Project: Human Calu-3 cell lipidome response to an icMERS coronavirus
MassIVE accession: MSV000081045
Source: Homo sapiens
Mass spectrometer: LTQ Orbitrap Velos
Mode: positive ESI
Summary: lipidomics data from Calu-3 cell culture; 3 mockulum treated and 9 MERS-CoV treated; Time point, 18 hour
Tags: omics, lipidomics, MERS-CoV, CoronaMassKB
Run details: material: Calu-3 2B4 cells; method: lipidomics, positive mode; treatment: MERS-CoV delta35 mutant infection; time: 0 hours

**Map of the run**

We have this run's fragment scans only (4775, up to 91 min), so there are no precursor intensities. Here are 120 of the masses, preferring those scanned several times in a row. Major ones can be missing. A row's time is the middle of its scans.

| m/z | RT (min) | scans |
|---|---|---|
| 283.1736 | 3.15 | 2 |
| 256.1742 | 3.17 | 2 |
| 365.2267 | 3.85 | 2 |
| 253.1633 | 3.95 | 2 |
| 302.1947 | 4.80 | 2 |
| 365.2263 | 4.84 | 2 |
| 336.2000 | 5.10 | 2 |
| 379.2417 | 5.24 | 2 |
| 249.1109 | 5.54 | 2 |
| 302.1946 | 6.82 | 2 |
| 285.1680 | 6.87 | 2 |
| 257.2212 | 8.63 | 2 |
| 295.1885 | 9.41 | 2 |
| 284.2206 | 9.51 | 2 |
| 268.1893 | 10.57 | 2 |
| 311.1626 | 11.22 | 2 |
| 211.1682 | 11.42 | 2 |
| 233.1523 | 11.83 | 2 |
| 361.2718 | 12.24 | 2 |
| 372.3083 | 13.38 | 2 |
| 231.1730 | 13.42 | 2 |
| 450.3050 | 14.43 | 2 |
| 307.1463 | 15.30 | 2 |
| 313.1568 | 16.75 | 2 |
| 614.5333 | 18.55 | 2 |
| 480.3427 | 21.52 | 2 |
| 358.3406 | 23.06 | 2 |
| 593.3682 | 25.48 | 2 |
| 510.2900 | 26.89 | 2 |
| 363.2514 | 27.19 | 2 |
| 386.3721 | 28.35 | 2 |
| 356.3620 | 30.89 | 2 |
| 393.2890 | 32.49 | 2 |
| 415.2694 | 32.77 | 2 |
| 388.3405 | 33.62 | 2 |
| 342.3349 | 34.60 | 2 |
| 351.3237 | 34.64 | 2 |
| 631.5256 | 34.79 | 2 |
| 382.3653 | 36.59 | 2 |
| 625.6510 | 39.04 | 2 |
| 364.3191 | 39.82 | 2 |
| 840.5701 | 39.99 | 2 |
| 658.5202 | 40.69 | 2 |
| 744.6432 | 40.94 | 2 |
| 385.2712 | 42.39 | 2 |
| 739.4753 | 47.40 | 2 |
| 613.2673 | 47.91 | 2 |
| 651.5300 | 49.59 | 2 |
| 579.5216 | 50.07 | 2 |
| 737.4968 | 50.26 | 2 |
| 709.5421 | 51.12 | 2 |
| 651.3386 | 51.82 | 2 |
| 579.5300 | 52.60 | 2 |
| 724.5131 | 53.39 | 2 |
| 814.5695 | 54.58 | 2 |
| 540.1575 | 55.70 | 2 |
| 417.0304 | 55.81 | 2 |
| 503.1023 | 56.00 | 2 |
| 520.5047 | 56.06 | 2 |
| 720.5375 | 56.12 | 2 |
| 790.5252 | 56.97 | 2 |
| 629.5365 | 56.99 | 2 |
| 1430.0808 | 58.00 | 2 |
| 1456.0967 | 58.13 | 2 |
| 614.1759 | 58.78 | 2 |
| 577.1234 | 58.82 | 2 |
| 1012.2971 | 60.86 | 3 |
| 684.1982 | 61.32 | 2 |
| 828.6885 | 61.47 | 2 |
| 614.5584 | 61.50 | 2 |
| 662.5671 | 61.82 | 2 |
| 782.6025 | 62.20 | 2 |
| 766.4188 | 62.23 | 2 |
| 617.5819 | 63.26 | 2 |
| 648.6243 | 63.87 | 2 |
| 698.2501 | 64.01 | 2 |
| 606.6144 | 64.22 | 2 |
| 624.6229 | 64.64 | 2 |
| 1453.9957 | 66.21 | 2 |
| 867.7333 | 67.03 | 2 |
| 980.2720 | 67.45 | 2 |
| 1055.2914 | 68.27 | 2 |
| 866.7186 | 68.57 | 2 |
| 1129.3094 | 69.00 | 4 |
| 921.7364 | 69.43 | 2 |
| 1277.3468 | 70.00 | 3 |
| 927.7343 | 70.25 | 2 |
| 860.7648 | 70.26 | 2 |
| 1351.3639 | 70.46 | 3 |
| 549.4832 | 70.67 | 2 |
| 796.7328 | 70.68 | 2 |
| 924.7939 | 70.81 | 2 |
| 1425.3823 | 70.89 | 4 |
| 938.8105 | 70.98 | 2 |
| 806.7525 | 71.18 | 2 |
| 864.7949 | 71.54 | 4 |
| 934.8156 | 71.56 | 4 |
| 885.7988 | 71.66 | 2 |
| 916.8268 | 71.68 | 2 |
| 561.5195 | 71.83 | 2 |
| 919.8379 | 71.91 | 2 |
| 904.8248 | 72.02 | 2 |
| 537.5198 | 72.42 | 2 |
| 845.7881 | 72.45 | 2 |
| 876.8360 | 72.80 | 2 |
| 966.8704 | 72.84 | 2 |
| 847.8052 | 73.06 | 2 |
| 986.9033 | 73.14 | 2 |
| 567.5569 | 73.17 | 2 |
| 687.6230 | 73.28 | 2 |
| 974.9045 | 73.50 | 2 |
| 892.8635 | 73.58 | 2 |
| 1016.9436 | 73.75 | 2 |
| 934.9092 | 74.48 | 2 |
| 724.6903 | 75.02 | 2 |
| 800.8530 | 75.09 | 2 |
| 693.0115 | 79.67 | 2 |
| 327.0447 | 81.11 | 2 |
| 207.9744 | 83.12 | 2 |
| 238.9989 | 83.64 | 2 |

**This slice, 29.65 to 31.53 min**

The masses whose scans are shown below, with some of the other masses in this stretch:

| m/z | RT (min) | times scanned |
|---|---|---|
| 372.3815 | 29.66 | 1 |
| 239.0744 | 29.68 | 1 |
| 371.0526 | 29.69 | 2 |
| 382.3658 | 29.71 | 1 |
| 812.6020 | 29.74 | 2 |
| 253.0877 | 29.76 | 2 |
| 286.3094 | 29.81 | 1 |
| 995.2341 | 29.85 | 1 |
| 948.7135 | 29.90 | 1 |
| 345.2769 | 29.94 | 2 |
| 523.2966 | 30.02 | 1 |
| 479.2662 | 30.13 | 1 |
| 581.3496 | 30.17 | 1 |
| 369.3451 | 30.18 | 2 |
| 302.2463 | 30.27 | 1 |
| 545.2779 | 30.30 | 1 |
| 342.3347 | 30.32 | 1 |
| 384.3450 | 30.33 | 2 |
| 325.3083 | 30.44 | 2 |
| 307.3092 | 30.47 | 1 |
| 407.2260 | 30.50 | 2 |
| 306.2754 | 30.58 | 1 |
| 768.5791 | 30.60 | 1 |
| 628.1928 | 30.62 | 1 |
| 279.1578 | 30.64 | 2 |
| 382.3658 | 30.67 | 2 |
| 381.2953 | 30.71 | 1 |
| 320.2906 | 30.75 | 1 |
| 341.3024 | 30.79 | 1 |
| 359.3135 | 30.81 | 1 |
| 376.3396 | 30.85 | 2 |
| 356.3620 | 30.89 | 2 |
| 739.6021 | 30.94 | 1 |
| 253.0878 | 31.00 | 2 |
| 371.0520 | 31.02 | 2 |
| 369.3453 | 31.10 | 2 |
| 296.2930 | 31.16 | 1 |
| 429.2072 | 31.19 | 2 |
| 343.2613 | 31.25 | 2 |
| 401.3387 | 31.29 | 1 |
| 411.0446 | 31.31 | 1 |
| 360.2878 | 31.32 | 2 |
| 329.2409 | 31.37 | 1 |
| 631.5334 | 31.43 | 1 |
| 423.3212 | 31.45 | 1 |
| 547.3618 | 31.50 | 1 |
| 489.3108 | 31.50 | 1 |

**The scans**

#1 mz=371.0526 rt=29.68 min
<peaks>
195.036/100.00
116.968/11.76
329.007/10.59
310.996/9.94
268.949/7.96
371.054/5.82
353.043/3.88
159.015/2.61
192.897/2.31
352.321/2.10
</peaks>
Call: Reads as metal adduct ion. A better scan would help confirm this. Confidence 0.74.

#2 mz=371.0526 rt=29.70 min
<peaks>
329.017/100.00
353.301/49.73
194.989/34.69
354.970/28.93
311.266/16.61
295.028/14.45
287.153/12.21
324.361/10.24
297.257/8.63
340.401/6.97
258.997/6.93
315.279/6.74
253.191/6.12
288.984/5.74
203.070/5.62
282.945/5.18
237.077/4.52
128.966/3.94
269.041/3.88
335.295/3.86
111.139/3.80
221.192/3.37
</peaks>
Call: Reads as metal adduct ion. A better scan would help confirm this. Confidence 0.72.

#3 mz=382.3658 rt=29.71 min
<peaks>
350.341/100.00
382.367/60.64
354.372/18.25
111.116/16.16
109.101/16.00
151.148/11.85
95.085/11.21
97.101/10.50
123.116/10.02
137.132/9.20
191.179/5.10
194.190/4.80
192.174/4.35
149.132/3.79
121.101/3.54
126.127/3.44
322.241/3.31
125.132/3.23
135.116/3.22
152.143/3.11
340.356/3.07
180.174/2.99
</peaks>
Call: The ion is C24H48NO2+. Confidence 0.99.

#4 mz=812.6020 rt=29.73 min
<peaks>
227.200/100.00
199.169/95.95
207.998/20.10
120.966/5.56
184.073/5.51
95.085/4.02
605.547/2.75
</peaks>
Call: Likely CCCCCCCCCCCC(=O)OCCOCCOCCOCCOCCOCCOCCOCCOCCOCCOC(=O)CCCCCCCCC or a close isomer (C42H82O13, [M+NH4]+). Confidence 0.76.

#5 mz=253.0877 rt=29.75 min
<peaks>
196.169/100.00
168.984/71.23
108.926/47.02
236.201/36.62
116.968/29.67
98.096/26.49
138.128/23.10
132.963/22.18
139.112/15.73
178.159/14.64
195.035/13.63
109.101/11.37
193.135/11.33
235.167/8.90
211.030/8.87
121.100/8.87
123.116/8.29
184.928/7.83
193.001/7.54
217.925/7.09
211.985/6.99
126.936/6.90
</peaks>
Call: Small ions: 139.112 C9H15O+, 123.116 C9H15+, 109.101 C8H13+. No formula scored well. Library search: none.

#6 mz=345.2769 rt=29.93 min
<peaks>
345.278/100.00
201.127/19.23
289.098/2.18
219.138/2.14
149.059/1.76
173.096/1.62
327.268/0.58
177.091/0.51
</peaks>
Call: The ion is C23H37O2+. Confidence 0.97.

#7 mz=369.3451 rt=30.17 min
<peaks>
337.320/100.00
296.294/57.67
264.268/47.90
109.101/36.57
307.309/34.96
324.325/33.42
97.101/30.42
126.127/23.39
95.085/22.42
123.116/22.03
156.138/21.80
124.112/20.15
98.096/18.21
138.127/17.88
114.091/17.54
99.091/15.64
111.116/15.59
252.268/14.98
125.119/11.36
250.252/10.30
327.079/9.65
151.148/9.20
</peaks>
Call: Neutral losses: CH4O to 337.320, CH3NO to 324.325. C22H45N2O2+; most likely C22H44N2O2 as [M+H]+. No structure assigned. Confidence 0.81.

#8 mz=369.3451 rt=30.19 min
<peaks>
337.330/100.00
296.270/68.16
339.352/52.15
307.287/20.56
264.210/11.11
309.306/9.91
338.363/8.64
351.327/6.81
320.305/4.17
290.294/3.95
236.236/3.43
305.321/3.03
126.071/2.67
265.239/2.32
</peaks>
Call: Ion formula probably C22H45N2O2+. A better scan would help confirm this.

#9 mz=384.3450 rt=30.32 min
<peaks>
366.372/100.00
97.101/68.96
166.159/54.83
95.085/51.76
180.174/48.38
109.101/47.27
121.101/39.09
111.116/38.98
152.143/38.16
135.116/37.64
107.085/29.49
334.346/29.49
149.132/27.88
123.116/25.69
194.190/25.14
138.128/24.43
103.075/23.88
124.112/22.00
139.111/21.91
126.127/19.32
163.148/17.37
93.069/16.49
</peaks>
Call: Ion formula probably C23H46NO3+. Confidence 0.80.

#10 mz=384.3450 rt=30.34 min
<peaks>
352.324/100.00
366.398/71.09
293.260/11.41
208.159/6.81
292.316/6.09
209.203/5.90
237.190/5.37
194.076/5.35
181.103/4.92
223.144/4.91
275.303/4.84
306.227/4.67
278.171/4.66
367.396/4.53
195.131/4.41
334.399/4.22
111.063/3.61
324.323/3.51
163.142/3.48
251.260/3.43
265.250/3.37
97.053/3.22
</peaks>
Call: Ion formula probably C23H46NO3+.

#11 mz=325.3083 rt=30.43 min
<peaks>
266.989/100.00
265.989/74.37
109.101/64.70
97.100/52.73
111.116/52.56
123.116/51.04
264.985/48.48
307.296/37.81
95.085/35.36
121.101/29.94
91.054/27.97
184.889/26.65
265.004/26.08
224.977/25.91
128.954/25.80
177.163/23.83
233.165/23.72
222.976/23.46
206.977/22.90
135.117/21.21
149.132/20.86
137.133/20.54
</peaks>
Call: C21H41O2+; most likely C21H40O2 as [M+H]+. No structure assigned.

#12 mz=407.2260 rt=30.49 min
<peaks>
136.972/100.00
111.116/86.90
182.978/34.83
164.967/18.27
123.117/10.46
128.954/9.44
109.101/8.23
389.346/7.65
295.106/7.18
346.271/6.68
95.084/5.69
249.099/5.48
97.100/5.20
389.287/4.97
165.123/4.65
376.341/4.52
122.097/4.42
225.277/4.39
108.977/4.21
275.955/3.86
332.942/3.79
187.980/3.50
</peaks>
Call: C20H39O4S2+; most likely C20H38O4S2 as [M+H]+. No structure assigned. Confidence 0.94.
Structure candidates for C20H38O4S2 [M+H]+, most likely first: CCCCC(CC)COC(=O)CSSCC(=O)OCC(CC)CCCC (26%); CC(C)CCCCCOC(=O)CSSCC(=O)OCCCCCC(C)C (12%); octyl 2-[(2-octoxy-2-oxoethyl)disulfanyl]acetate, CCCCCCCCOC(=O)CSSCC(=O)OCCCCCCCC (6%); other (56%)

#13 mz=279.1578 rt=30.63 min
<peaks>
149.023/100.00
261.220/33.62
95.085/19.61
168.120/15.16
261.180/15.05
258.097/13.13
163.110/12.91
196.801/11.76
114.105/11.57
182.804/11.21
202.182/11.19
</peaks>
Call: C16H23O4+; most likely C16H22O4 as [M+H]+. No structure assigned. Confidence 0.91. Class: Benzene and substituted derivatives.
Structure candidates for C16H22O4 [M+H]+, most likely first: Dibutyl phthalate, CCCCOC(=O)c1ccccc1C(=O)OCCCC (33%); Diisobutyl phthalate, CC(C)COC(=O)c1ccccc1C(=O)OCC(C)C (5%); Octyl hydrogen phthalate, CCCCCCCCOC(=O)c1ccccc1C(=O)O (4%); other (58%)

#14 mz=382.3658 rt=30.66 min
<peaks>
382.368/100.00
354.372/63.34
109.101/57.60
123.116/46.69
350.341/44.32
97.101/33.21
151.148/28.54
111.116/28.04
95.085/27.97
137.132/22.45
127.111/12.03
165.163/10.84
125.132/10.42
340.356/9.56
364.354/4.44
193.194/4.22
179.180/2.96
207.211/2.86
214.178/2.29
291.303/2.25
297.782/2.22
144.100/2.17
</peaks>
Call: The ion is C24H48NO2+. Confidence 0.99.

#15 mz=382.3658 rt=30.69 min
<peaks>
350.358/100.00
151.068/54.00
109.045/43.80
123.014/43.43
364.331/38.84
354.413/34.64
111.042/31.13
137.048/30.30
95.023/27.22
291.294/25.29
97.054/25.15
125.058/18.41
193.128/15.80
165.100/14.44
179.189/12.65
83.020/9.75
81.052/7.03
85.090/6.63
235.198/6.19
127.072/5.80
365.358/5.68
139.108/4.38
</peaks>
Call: Ion formula probably C24H48NO2+. Much of the strong signal is not assigned to this ion.

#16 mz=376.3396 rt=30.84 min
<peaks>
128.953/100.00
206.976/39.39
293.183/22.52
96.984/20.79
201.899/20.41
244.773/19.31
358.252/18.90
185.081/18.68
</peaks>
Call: Ion formula probably C21H46NO4+. A better scan would help confirm this.

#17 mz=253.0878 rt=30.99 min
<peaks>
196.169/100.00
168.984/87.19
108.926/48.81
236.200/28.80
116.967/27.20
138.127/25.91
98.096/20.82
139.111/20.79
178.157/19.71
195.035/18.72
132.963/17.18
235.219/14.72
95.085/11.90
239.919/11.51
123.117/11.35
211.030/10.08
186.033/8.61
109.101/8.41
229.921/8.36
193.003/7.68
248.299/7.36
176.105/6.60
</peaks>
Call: Small ions: 139.111 C9H15O+, 123.117 C9H15+, 109.101 C8H13+, 95.085 C7H11+. No formula scored well. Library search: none.

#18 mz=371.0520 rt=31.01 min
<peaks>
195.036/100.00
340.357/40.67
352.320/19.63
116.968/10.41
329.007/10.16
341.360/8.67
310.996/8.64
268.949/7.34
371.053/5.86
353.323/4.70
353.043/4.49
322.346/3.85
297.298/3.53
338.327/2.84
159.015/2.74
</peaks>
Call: Reads as metal adduct ion. A better scan would help confirm this. Confidence 0.76.

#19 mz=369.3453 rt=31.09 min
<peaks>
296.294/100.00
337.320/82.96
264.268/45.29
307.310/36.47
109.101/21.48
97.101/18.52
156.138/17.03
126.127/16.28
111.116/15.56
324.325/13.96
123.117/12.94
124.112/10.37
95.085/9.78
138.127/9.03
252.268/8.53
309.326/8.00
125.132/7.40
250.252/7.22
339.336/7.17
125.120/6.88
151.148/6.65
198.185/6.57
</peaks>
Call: Neutral losses: CH4O to 337.320, CH3NO to 324.325. C22H45N2O2+; most likely C22H44N2O2 as [M+H]+. No structure assigned. Confidence 0.82.

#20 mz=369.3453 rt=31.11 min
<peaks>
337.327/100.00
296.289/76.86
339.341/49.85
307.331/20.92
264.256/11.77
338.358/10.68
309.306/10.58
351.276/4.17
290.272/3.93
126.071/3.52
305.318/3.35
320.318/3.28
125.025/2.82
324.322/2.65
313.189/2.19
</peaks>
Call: Ion formula probably C22H45N2O2+. A better scan would help confirm this. Much of the strong signal is not assigned to this ion.

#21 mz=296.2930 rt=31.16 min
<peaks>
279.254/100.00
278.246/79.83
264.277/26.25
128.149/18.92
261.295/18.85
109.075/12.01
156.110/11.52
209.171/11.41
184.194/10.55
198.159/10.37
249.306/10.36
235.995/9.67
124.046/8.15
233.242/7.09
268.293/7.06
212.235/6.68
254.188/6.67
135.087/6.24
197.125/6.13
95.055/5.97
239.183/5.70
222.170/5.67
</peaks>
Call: Ion formula probably C19H38NO+. Much of the strong signal is not assigned to this ion.

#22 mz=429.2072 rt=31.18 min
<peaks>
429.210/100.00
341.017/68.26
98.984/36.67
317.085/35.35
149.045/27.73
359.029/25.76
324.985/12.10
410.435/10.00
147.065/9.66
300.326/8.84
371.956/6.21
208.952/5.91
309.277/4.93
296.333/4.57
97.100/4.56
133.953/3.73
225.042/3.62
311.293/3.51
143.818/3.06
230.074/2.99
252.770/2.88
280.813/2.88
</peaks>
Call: Reads as siloxane background ion. Confidence 0.95.

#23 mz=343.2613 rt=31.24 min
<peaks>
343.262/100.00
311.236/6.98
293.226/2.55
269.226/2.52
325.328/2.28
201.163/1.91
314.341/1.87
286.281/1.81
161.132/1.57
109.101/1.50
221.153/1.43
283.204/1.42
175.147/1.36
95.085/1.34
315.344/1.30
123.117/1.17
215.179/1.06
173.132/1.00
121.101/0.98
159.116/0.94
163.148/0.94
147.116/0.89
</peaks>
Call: Neutral losses: CH4O to 311.236. Tentatively the lipid FA 22:6 methyl ester (C23H34O2, [M+H]+). Confidence 0.58.

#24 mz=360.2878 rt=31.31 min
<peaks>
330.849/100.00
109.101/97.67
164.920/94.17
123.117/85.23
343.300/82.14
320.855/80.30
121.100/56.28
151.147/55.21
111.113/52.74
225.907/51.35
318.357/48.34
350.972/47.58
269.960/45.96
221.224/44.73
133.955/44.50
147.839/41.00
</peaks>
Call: Ion formula probably C23H38NO2+.

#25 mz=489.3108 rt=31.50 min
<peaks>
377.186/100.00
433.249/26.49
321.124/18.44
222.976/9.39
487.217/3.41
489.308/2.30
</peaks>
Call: C29H46O4P+; most likely C29H45O4P as [M+H]+. No structure assigned. Confidence 0.92.
Structure candidates for C29H45O4P [M+H]+, most likely first: bis(2,4-ditert-butylphenyl) methyl phosphate, COP(=O)(Oc1ccc(C(C)(C)C)cc1C(C)(C)C)Oc1ccc(C(C)(C)C)cc1C(C)(C)C (37%); other (63%)

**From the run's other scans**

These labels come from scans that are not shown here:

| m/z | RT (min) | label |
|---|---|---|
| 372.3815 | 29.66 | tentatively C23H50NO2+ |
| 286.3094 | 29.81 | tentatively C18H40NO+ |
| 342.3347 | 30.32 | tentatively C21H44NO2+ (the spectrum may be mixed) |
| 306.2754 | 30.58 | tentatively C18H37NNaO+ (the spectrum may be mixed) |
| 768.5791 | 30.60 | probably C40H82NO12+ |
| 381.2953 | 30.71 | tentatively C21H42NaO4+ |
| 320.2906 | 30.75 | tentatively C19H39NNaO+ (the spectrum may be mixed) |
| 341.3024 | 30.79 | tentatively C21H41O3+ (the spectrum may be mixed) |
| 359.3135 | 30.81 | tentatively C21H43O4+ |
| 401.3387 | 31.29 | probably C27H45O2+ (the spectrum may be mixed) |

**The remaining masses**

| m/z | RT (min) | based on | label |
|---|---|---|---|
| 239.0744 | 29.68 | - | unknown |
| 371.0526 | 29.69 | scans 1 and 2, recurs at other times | probably a metal adduct ion (perhaps background, or a peak's tail) |
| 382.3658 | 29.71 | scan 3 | C24H48NO2+ |
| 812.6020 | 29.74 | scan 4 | likely CCCCCCCCCCCC(=O)OCCOCCOCCOCCOCCOCCOCCOCCOCCOCCOC(=O)CCCCCCCCC or an isomer, C42H82O13 [M+NH4]+, usually a lab contaminant |
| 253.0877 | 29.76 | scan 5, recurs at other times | unknown (perhaps background, or a peak's tail) |
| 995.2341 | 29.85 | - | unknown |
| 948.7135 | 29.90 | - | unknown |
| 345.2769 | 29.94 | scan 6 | C23H37O2+ |
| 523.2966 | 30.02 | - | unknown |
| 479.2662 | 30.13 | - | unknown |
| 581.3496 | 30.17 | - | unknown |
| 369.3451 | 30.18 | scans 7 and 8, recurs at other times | probably C22H44N2O2 [M+H]+ (perhaps background, or a peak's tail) |
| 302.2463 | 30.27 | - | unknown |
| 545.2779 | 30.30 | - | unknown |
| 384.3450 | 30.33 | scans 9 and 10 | tentatively C23H46NO3+ |
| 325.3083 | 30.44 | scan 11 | probably C21H40O2 [M+H]+ |
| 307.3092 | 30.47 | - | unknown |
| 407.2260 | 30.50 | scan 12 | probably C20H38O4S2 [M+H]+ |
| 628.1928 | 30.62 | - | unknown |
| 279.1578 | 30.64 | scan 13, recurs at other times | probably C16H22O4 [M+H]+ (perhaps background, or a peak's tail) |
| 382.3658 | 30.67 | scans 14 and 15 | C24H48NO2+ |
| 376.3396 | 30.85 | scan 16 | tentatively C21H46NO4+ |
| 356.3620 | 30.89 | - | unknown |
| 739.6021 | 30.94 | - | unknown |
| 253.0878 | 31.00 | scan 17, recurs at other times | unknown (perhaps background, or a peak's tail) |
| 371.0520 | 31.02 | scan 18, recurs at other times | probably a metal adduct ion (perhaps background, or a peak's tail) |
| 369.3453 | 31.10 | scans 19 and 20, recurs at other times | probably C22H44N2O2 [M+H]+ (perhaps background, or a peak's tail) |
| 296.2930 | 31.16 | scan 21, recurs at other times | tentatively C19H38NO+ (the spectrum may be mixed) (perhaps background, or a peak's tail) |
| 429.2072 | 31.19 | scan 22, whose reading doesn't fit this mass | unknown |
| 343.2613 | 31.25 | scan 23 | tentatively FA 22:6 methyl ester, C23H34O2 [M+H]+ |
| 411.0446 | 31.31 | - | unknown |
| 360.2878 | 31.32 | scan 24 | tentatively C23H38NO2+ |
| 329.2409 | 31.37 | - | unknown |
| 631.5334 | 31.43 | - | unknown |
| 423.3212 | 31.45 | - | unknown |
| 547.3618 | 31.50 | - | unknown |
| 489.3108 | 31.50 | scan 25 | probably C29H45O4P [M+H]+ |